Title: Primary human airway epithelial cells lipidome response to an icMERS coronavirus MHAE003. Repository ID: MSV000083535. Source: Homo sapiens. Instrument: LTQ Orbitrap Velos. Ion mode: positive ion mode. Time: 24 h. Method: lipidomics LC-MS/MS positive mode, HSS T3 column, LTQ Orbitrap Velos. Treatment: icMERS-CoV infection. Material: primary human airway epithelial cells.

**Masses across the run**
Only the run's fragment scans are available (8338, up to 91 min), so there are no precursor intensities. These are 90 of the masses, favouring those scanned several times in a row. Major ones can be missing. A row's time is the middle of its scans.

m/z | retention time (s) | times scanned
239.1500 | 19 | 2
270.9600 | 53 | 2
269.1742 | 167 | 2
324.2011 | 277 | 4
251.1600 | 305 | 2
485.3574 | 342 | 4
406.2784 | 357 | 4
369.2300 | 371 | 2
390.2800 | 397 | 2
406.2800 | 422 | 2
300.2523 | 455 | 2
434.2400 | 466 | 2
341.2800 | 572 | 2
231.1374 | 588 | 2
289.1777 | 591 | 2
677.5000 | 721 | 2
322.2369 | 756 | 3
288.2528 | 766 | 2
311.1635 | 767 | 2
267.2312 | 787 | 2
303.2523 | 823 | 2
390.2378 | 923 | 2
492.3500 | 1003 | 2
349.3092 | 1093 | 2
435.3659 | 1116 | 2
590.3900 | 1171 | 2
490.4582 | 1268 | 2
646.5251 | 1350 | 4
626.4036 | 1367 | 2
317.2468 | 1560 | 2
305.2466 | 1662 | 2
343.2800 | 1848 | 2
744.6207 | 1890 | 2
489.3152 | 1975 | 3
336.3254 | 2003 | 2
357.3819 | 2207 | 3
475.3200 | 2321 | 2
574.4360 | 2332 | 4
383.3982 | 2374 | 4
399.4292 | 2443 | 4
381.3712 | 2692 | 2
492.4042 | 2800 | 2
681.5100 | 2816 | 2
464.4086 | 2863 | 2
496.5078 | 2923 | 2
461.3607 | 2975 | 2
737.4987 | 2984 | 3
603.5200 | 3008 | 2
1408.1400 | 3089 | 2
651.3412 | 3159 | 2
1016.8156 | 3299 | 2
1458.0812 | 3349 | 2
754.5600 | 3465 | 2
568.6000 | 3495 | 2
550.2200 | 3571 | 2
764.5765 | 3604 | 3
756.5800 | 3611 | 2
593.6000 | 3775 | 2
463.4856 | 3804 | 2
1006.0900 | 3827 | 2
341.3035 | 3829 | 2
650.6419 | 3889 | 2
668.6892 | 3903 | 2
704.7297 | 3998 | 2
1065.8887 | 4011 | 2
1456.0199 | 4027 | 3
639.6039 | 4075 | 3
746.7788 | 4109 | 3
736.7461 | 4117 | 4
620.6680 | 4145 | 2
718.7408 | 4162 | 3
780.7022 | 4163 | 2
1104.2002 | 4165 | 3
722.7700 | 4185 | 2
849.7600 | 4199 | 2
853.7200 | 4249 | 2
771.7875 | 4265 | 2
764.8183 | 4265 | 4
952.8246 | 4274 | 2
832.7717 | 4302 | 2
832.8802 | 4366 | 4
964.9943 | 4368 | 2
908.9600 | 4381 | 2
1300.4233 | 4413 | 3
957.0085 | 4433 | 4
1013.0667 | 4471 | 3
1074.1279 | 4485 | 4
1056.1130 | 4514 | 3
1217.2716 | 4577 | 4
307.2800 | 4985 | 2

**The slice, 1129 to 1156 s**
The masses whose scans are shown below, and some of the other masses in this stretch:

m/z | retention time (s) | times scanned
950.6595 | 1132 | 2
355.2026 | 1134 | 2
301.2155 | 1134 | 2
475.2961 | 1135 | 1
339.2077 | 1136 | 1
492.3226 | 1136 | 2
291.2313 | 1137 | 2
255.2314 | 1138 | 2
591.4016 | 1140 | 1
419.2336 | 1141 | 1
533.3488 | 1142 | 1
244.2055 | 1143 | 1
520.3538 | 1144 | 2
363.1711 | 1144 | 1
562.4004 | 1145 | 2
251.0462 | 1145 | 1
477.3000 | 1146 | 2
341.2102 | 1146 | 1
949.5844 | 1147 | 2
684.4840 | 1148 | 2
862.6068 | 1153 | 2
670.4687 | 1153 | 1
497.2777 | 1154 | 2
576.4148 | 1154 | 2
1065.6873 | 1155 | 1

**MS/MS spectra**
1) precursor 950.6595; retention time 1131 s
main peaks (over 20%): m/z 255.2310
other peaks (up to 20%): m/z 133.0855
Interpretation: [M+NH4]+ of C46H92O18; a weak lead is CCCCCCCCCCCCCC(=O)OCCOCCOCCOCCOCCOCCOCCOCCOCCOCCOCCOCCOCCOCCOCCOCCO or something close to it. Class: Fatty Acyls. This scan alone may not settle the call.
Annotated peaks: 133.0855 C6H13O3+; 255.2310 C16H31O2+

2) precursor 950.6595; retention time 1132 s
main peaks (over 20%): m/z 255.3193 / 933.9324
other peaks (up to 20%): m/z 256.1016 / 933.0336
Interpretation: The ion is C46H96NO18+. This scan alone may not settle the call. Much of the strong signal is not assigned to this ion.

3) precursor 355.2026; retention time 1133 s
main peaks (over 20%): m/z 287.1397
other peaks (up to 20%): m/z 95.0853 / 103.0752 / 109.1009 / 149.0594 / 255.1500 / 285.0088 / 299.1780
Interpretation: Best ion formula, uncertain: C21H27N2O3+.
Annotated peaks: 95.0853 C7H11+; 103.0752 C5H11O2+; 109.1009 C8H13+; 149.0594 C9H9O2+; 255.1500 C16H19N2O+; 287.1397 C16H19N2O3+ (loss of C5H8)

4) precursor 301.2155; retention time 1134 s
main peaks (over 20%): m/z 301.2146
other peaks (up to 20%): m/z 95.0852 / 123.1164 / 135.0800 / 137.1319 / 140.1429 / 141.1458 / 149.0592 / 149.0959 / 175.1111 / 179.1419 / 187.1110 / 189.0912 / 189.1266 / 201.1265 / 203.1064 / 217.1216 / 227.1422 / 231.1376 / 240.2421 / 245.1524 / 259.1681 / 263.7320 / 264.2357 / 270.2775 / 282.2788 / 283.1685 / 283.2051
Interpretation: Likely formula C20H28O2 ([M+H]+, ion C20H29O2+).
Annotated peaks: 95.0852 C7H11+; 123.1164 C9H15+; 135.0800 C9H11O+; 137.1319 C10H17+; 149.0592 C9H9O2+; 149.0959 C10H13O+; 175.1111 C12H15O+; 179.1419 C12H19O+; 187.1110 C13H15O+; 189.0912 C12H13O2+; 189.1266 C13H17O+; 201.1265 C14H17O+; 203.1064 C13H15O2+ (loss of C7H14); 217.1216 C14H17O2+ (loss of C6H12); 227.1422 C16H19O+ (loss of C4H10O); 231.1376 C15H19O2+ (loss of C5H10); 245.1524 C16H21O2+ (loss of C4H8); 259.1681 C17H23O2+ (loss of C3H6); 283.2051 C20H27O+ (loss of H2O); 301.2146 C20H29O2+ precursor

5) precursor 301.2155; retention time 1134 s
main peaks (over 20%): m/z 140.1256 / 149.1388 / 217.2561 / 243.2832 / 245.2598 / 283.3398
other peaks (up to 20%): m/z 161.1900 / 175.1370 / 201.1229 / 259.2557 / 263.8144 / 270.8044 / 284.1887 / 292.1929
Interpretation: The ion is C20H29O2+. This scan alone may not settle the call. Much of the strong signal is not assigned to this ion.

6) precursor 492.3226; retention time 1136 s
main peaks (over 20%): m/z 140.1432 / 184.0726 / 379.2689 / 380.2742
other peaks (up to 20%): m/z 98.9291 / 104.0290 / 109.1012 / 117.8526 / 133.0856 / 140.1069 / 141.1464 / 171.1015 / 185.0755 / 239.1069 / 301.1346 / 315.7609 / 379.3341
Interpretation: Best ion formula, uncertain: C28H47NO4P+. This scan alone may not settle the call.

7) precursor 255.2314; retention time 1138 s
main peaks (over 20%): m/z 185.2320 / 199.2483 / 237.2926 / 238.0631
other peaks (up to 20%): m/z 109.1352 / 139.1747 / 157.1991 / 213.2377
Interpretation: Best ion formula, uncertain: C16H31O2+. This scan alone may not settle the call. Much of the strong signal is not assigned to this ion.

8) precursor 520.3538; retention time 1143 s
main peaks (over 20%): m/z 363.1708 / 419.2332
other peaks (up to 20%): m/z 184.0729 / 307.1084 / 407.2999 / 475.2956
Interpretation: [M+NH4]+ of C30H47O4P; best candidate, uncertain: bis(2,4-ditert-butylphenyl) ethyl phosphate, CCOP(=O)(Oc1ccc(C(C)(C)C)cc1C(C)(C)C)Oc1ccc(C(C)(C)C)cc1C(C)(C)C.
Possible structures for C30H47O4P [M+NH4]+ (probability): bis(2,4-ditert-butylphenyl) ethyl phosphate, CCOP(=O)(Oc1ccc(C(C)(C)C)cc1C(C)(C)C)Oc1ccc(C(C)(C)C)cc1C(C)(C)C: 63%; none of these: 37%
Annotated peaks: 184.0729 C5H15NO4P+; 307.1084 C16H20O4P+; 363.1708 C20H28O4P+; 419.2332 C24H36O4P+; 475.2956 C28H44O4P+ (loss of C2H7N)

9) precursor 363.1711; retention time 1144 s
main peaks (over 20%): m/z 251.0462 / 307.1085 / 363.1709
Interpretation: Best ion formula, uncertain: C20H28O4P+. Class: Organic phosphoric acids and derivatives.
Possible structures for C20H27O4P [M+H]+ (probability): bis(4-tert-butylphenyl) hydrogen phosphate, CC(C)(C)c1ccc(OP(=O)(O)Oc2ccc(C(C)(C)C)cc2)cc1: 23%; bis(2-tert-butylphenyl) hydrogen phosphate, CC(C)(C)c1ccccc1OP(=O)(O)Oc1ccccc1C(C)(C)C: 8%; none of these: 69%
Annotated peaks: 251.0462 C12H12O4P+; 307.1085 C16H20O4P+ (loss of C4H8); 363.1709 C20H28O4P+ precursor

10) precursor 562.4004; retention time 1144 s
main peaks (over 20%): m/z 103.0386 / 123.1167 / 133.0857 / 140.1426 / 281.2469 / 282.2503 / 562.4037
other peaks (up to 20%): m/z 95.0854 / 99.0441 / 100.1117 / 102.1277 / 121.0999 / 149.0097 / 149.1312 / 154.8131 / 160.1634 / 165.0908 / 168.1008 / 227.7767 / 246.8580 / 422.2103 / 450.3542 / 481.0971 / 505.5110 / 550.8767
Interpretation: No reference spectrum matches. No formula scored well. By mass alone: 140.1426 C9H18N+, 123.1167 C9H15+, 103.0386 C4H7O3+, 102.1277 C6H16N+, 100.1117 C6H14N+, 95.0854 C7H11+.

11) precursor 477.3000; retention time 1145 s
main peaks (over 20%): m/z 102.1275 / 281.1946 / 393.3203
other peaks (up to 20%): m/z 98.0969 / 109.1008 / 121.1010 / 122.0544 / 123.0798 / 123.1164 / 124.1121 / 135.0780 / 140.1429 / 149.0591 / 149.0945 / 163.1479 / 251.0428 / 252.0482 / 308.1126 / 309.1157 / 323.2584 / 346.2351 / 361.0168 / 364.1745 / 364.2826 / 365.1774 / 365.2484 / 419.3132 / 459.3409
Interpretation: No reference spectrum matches. No formula scored well. By mass alone: 163.1479 C12H19+, 140.1429 C9H18N+, 123.1164 C9H15+, 121.1010 C9H13+, 109.1008 C8H13+, 102.1275 C6H16N+, 98.0969 C6H12N+.

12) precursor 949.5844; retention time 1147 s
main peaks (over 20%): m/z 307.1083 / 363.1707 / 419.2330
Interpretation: Best ion formula, uncertain: C56H87O8P2+.

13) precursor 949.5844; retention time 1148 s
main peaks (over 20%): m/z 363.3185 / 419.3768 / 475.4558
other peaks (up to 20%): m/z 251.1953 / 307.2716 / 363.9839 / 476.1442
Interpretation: Best ion formula, uncertain: C56H87O8P2+. This scan alone may not settle the call.
Possible structures for C28H43O4P [2M+H]+ (probability): bis(2,4-ditert-butylphenyl) hydrogen phosphate, CC(C)(C)c1ccc(OP(=O)(O)Oc2ccc(C(C)(C)C)cc2C(C)(C)C)c(C(C)(C)C)c1: 29%; bis(2,6-ditert-butylphenyl) hydrogen phosphate, CC(C)(C)c1cccc(C(C)(C)C)c1OP(=O)(O)Oc1c(C(C)(C)C)cccc1C(C)(C)C: 3%; none of these: 68%

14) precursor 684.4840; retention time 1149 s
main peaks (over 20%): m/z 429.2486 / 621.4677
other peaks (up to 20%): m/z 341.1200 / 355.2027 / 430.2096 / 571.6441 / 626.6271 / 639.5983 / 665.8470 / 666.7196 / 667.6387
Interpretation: Likely siloxane background ion. This scan alone may not settle the call.

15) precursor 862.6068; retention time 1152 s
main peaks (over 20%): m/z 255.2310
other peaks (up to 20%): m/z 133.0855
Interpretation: [M+NH4]+ of C42H84O16; probably CCCCCCCCCCCCCC(=O)OCCOCCOCCOCCOCCOCCOCCOCCOCCOCCOCCOCCOCCOCCO or a near isomer. Class: Fatty Acyls.
Annotated peaks: 133.0855 C6H13O3+; 255.2310 C16H31O2+

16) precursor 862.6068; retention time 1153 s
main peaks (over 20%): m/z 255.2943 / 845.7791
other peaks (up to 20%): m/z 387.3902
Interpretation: Best ion formula, uncertain: C42H88NO16+. This scan alone may not settle the call. Much of the strong signal is not assigned to this ion.

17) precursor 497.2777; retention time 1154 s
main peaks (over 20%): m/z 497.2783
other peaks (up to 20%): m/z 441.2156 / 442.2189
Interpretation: [M+Na]+ of C28H43O4P; best candidate, uncertain: bis(2,4-ditert-butylphenyl) hydrogen phosphate, CC(C)(C)c1ccc(OP(=O)(O)Oc2ccc(C(C)(C)C)cc2C(C)(C)C)c(C(C)(C)C)c1. Class: Organic phosphoric acids and derivatives. This ion alone may not settle the call.
Annotated peaks: 441.2156 C24H35NaO4P+ (loss of C4H8); 497.2783 C28H43NaO4P+ precursor

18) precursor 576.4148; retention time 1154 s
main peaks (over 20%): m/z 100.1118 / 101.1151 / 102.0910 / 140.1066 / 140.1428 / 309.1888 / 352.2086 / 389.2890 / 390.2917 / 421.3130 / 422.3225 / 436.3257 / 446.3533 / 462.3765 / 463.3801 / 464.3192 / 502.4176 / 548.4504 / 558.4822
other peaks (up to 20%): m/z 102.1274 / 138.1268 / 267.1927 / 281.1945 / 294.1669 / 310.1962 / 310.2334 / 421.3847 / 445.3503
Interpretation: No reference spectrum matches. No formula scored well. Mass differences fit C2H2O3 to 502.4176. By mass alone: 140.1428 C9H18N+, 138.1268 C9H16N+, 102.1274 C6H16N+, 100.1118 C6H14N+.

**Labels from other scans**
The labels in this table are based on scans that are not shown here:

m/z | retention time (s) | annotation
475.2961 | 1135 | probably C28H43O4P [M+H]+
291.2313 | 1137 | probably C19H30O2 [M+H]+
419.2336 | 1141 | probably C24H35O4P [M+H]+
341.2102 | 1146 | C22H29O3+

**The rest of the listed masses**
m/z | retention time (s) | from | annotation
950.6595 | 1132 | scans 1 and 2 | tentatively CCCCCCCCCCCCCC(=O)OCCOCCOCCOCCOCCOCCOCCOCCOCCOCCOCCOCCOCCOCCOCCOCCO or an isomer, C46H92O18 [M+NH4]+, usually a lab contaminant
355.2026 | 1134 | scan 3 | tentatively C21H27N2O3+
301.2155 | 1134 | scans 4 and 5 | probably C20H28O2 [M+H]+
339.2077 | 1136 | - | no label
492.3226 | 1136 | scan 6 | tentatively C28H47NO4P+
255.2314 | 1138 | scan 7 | tentatively C16H31O2+ (the spectrum may be mixed)
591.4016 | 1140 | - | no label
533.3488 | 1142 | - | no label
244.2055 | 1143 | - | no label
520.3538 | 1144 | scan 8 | tentatively bis(2,4-ditert-butylphenyl) ethyl phosphate, C30H47O4P [M+NH4]+, usually a lab contaminant
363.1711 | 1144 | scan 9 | tentatively C20H28O4P+
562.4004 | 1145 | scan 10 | no label
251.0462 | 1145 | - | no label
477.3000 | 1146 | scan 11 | no label
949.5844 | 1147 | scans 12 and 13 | tentatively C56H87O8P2+
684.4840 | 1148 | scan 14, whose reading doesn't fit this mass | no label
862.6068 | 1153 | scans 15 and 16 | likely CCCCCCCCCCCCCC(=O)OCCOCCOCCOCCOCCOCCOCCOCCOCCOCCOCCOCCOCCOCCO or an isomer, C42H84O16 [M+NH4]+, usually a lab contaminant
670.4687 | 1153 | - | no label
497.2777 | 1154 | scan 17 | tentatively bis(2,4-ditert-butylphenyl) hydrogen phosphate, C28H43O4P [M+Na]+, usually a lab contaminant
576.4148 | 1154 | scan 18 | no label
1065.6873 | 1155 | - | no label